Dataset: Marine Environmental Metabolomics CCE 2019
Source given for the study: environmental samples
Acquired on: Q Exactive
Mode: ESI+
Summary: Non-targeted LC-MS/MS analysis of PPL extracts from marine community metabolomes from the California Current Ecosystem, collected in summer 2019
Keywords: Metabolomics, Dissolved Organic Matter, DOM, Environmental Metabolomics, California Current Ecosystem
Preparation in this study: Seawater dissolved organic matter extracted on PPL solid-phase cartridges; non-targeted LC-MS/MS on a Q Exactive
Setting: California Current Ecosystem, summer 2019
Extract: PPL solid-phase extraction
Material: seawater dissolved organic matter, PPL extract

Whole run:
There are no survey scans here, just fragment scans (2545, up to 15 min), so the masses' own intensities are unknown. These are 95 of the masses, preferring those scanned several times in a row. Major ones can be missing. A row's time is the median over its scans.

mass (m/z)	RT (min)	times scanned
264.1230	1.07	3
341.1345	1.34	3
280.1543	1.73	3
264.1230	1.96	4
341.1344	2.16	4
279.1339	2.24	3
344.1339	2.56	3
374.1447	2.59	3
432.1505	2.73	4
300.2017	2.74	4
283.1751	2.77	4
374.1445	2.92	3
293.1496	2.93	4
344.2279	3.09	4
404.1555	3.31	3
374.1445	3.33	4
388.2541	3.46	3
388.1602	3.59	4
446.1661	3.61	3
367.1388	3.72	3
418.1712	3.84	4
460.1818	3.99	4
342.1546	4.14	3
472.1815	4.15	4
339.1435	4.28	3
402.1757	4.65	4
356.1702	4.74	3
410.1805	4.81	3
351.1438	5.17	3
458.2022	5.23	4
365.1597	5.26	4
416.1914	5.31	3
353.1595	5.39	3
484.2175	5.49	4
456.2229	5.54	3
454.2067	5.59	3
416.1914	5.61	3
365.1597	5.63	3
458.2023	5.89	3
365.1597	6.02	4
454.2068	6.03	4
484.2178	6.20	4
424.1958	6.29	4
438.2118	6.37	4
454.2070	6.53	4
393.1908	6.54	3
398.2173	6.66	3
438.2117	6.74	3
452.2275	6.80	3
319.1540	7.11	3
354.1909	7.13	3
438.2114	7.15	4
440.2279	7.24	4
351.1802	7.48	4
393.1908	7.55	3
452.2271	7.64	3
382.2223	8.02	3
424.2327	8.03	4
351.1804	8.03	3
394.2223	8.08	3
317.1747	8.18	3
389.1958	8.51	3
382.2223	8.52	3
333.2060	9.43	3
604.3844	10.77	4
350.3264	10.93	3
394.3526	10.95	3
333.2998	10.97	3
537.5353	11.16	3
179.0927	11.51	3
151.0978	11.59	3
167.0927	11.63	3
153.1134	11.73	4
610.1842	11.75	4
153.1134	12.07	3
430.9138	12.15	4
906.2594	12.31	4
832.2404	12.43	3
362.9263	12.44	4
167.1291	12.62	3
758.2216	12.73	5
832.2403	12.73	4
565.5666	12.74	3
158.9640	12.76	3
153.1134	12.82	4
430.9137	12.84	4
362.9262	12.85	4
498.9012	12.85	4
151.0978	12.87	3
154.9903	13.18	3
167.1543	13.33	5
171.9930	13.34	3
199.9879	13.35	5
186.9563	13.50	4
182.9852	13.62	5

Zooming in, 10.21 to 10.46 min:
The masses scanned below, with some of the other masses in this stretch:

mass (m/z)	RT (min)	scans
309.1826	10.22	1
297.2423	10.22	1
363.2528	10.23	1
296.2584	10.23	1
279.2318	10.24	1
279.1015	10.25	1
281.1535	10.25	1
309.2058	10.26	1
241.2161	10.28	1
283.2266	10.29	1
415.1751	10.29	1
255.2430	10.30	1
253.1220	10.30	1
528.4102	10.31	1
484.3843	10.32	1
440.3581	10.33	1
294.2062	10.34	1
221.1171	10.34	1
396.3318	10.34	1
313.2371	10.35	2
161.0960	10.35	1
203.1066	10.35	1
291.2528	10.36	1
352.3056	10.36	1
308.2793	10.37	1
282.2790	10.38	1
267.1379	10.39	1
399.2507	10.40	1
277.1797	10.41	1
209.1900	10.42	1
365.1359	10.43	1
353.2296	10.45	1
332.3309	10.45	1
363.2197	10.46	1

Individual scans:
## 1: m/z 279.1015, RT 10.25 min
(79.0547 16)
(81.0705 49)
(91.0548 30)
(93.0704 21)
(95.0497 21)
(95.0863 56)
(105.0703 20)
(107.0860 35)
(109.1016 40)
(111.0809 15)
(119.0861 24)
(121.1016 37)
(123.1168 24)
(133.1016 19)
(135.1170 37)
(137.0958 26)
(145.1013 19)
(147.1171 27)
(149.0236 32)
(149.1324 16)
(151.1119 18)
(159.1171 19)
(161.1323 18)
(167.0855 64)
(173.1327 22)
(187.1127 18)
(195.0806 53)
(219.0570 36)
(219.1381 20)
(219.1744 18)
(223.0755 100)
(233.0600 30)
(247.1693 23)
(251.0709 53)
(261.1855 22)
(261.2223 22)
Losses from the precursor: C2H4 to 251.0709, C2H6O to 233.0600. Small ions: 135.1170 C10H15+, 121.1016 C9H13+, 109.1016 C8H13+, 95.0863 C7H11+, 81.0705 C6H9+. No formula scored well. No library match.

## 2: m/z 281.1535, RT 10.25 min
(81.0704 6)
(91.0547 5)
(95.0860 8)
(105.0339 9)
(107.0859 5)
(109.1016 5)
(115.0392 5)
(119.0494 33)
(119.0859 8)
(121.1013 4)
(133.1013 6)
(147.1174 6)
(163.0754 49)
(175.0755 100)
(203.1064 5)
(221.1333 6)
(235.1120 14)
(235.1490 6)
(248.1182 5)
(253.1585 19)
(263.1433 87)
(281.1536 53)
Ion formula C19H21O2+; adduct and structure open.

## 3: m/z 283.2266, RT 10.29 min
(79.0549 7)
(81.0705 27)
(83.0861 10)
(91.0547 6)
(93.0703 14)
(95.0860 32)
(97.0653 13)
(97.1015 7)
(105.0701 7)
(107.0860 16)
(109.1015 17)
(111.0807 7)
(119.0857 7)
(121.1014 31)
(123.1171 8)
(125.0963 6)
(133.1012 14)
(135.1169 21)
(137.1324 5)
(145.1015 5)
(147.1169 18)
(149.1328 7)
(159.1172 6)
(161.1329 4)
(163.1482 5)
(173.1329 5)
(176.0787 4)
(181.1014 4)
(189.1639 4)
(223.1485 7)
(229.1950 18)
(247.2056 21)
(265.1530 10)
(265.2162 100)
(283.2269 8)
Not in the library, but it fragments like FA 18:2;O offset by -14.0157 = -CH2. So [M+H]+ of C17H30O3. Most simply one CH2 fewer (demethylated form or lower homolog), position undetermined. The link is tentative.

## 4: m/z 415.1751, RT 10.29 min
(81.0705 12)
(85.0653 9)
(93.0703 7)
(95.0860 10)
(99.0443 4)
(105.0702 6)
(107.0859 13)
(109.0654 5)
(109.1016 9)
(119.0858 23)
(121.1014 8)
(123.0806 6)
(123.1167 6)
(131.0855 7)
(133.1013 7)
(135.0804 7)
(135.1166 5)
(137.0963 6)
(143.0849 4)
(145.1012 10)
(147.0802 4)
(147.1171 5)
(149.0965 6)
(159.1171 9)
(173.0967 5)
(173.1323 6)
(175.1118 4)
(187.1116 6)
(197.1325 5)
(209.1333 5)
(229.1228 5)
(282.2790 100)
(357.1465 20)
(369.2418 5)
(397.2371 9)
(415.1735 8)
Ion formula probably C23H27O7+. A better scan would help confirm this. Much of the strong signal is not assigned to this ion.

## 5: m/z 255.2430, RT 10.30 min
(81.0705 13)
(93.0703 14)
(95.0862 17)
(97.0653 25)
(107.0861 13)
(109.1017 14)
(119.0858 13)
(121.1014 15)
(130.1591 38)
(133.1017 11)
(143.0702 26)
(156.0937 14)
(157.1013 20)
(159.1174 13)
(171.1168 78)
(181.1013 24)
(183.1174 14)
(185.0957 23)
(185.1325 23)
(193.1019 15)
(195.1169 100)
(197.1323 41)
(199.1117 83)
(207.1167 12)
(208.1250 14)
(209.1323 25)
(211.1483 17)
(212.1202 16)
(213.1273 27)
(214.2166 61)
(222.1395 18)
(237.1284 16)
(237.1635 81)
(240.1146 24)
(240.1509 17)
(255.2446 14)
Ion formula probably C15H31N2O+. A better scan would help confirm this.

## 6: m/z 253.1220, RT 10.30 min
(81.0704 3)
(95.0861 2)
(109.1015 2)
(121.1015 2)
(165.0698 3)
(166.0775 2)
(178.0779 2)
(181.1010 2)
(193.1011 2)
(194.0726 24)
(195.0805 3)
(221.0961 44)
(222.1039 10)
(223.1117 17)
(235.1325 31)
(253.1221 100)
Ion formula C17H17O2+; adduct and structure open.

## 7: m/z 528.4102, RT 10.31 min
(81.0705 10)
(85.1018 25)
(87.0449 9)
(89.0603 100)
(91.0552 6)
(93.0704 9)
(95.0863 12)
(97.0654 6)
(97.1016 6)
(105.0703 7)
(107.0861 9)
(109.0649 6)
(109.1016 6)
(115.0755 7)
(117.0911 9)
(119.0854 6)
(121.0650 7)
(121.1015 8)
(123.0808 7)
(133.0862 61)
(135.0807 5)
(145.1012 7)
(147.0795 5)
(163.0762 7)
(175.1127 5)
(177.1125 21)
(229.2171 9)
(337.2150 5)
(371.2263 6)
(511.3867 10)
Assigned product ions: 511.3867 C26H55O9+, 177.1125 C8H17O4+, 133.0862 C6H13O3+, 95.0863 C7H11+, 89.0603 C4H9O2+, 85.1018 C6H13+. C26H58NO9+; most likely C26H54O9 as [M+NH4]+. No structure assigned.
Possible structures for C26H54O9 [M+NH4]+ (probability): CCCCCCCCCCOCCOCCOCCOCCOCCOCCOCCOCCO 0.46 | CC(C)CCCCCCCOCCOCCOCCOCCOCCOCCOCCOCCO 0.05 | other 0.49

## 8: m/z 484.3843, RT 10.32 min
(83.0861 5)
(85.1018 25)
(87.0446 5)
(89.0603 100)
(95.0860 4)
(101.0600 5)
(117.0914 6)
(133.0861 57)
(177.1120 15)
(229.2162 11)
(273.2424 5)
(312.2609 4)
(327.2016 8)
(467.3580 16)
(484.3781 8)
Fragments: 133.0861 C6H13O3+, 89.0603 C4H9O2+. C24H54NO8+; most likely C24H50O8 as [M+NH4]+. No structure assigned. Class: Organooxygen compounds.
Possible structures for C24H50O8 [M+NH4]+ (probability): CCCCCCCCCCOCCOCCOCCOCCOCCOCCOCCO 0.50 | other 0.50

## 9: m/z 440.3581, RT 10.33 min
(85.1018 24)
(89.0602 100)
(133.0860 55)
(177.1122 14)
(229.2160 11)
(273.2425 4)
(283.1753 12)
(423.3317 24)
C22H50NO7+; most likely C22H46O7 as [M+NH4]+. No structure assigned. Class: Organooxygen compounds.
Possible structures for C22H46O7 [M+NH4]+ (probability): CCCCCCCCCCOCCOCCOCCOCCOCCOCCO 0.45 | CC(C)CCCCCCCOCCOCCOCCOCCOCCOCCO 0.06 | other 0.49

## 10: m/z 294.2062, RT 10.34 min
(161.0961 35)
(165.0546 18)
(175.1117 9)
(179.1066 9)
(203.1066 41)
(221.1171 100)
Ion formula C17H28NO3+; adduct and structure open. Class: Benzene and substituted derivatives.

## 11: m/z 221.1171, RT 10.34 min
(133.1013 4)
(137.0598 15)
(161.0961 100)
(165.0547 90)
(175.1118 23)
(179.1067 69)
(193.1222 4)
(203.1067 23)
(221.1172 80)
Fragments: 203.1067 C13H15O2+, 179.1067 C11H15O2+, 165.0547 C9H9O3+, 161.0961 C11H13O+. Ion formula C13H17O3+; adduct and structure open.

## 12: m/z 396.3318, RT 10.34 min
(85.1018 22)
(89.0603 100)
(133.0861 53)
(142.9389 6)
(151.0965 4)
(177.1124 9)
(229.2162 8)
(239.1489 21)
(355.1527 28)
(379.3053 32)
Peaks explained: 239.1489 C10H23O6+, 133.0861 C6H13O3+, 89.0603 C4H9O2+, 85.1018 C6H13+. [M+NH4]+ of C20H42O6; a weak lead is 2-[2-[2-[2-(2-decoxyethoxy)ethoxy]ethoxy]ethoxy]ethanol, CCCCCCCCCCOCCOCCOCCOCCOCCO or something close to it. Class: Organooxygen compounds.

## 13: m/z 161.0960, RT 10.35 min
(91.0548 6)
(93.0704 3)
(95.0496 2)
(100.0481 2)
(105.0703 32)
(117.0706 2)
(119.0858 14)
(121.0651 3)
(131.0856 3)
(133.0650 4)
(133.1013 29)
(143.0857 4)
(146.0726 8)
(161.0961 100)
Ion formula C11H13O+; adduct and structure open.

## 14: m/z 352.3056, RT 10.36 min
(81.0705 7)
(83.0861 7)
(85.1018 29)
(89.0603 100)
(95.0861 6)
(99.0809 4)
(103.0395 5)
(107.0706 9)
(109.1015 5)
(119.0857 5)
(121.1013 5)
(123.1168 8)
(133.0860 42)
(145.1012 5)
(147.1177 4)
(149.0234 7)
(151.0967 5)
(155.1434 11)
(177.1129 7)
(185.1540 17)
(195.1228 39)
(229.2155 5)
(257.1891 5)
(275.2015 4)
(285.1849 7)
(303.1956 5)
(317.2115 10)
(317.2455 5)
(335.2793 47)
Fragments: 335.2793 C18H39O5+, 195.1228 C8H19O5+, 185.1540 C11H21O2+, 85.1018 C6H13+. C18H42NO5+; most likely C18H38O5 as [M+NH4]+. No structure assigned. Class: Organooxygen compounds.
Possible structures for C18H38O5 [M+NH4]+ (probability): 2-[2-[2-(2-decoxyethoxy)ethoxy]ethoxy]ethanol, CCCCCCCCCCOCCOCCOCCOCCO 0.37 | 2-[2-[2-[2-(8-methylnonoxy)ethoxy]ethoxy]ethoxy]ethanol, CC(C)CCCCCCCOCCOCCOCCOCCO 0.05 | other 0.58

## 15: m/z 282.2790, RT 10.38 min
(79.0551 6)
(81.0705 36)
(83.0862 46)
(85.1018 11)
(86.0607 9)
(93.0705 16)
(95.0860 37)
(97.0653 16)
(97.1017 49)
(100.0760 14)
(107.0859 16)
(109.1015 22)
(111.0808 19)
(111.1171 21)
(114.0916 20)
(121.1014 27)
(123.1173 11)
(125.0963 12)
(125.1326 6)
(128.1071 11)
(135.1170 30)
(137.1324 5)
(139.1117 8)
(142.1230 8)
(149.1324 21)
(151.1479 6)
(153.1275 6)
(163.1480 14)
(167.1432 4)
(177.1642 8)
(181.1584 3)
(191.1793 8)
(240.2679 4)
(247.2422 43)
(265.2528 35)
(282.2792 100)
Losses from the precursor: NH3 to 265.2528, H2O + NH3 to 247.2422. A weak lead: FA 18:1 amide, C18H35NO, [M+H]+.

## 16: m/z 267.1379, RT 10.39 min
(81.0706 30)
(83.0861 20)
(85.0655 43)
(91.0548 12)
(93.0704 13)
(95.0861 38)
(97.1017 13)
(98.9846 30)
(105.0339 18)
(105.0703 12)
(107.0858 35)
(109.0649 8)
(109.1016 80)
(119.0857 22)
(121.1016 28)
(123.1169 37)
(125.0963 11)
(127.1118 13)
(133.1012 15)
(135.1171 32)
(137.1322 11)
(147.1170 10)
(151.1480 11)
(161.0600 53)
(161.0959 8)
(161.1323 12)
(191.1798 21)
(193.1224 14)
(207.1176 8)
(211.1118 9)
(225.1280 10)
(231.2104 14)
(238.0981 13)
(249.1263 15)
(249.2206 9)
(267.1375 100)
Ion formula C18H19O2+; adduct and structure open.

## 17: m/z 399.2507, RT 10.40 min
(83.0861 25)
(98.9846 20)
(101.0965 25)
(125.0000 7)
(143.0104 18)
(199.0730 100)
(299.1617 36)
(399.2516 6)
Best structure, with high confidence: Tri(butoxyethyl)phosphate, CCCCOCCOP(=O)(OCCOCCCC)OCCOCCCC (C18H39O7P, [M+H]+). Class: Organic phosphoric acids and derivatives.
Possible structures for C18H39O7P [M+H]+ (probability): Tri(butoxyethyl)phosphate, CCCCOCCOP(=O)(OCCOCCCC)OCCOCCCC 0.90 | other 0.10

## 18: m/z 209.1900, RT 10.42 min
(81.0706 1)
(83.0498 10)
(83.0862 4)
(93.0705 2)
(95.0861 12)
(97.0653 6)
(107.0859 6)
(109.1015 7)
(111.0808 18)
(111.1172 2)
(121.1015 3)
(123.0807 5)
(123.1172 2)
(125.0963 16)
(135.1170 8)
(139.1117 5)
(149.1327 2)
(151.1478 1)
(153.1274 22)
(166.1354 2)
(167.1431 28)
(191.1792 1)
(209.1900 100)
Ion formula C14H25O+; adduct and structure open.

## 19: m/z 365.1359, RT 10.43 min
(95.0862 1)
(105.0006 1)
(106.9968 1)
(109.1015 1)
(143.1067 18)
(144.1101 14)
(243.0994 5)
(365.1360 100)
Fragment formulas: 243.0994 C13H16NaO3+, 143.1067 C8H15O2+, 109.1015 C8H13+, 95.0862 C7H11+. C20H22NaO5+; most likely C20H22O5 as [M+Na]+. No structure assigned.

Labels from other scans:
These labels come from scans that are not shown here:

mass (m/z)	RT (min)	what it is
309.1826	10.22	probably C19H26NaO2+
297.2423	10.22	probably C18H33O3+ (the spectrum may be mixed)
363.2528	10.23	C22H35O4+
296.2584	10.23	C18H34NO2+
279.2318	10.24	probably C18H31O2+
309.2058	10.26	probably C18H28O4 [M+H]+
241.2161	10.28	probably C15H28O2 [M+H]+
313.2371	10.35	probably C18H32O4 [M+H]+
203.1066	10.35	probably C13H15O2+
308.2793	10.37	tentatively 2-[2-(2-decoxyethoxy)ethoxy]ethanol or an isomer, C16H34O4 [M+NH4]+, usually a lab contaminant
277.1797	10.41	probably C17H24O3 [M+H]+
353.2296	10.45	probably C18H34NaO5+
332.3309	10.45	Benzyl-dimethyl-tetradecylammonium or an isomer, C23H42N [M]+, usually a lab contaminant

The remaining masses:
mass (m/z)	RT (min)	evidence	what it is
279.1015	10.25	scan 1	unknown
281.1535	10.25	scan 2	C19H21O2+
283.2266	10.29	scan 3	probably C17H30O3 [M+H]+
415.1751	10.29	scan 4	tentatively C23H27O7+ (the spectrum may be mixed)
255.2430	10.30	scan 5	tentatively C15H31N2O+
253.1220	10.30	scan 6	C17H17O2+
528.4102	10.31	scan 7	probably C26H54O9 [M+NH4]+, in a PEG-type series, so probably a contaminant
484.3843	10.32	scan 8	probably C24H50O8 [M+NH4]+, in a PEG-type series, so probably a contaminant
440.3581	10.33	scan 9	probably C22H46O7 [M+NH4]+, in a PEG-type series, so probably a contaminant
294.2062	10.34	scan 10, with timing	probably [M+NH4]+ of the molecule that gives 277.1797 (C17H24O3)
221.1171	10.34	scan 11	C13H17O3+
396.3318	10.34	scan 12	tentatively 2-[2-[2-[2-(2-decoxyethoxy)ethoxy]ethoxy]ethoxy]ethanol or an isomer, C20H42O6 [M+NH4]+, usually a lab contaminant
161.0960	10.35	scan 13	C11H13O+
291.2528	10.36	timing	probably [M+H]+ of the molecule that gives 308.2793 (tentatively 2-[2-(2-decoxyethoxy)ethoxy]ethanol or an isomer), usually a lab contaminant
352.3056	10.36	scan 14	probably C18H38O5 [M+NH4]+, in a PEG-type series, so probably a contaminant
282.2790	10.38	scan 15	tentatively FA 18:1 amide, C18H35NO [M+H]+, usually a lab contaminant
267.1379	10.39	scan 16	C18H19O2+
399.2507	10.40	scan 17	Tri(butoxyethyl)phosphate, C18H39O7P [M+H]+, usually a lab contaminant
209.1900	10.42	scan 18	C14H25O+
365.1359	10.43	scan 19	probably C20H22O5 [M+Na]+
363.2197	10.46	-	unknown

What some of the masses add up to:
- At 10.37 min, 2 masses probably come from one molecule, tentatively 2-[2-(2-decoxyethoxy)ethoxy]ethanol or an isomer (C16H34O4), usually a lab contaminant: 308.2793 [M+NH4]+ and 291.2528 [M+H]+.
- At 10.41 min, 2 masses probably come from one molecule, C17H24O3: 277.1797 [M+H]+ and 294.2062 [M+NH4]+.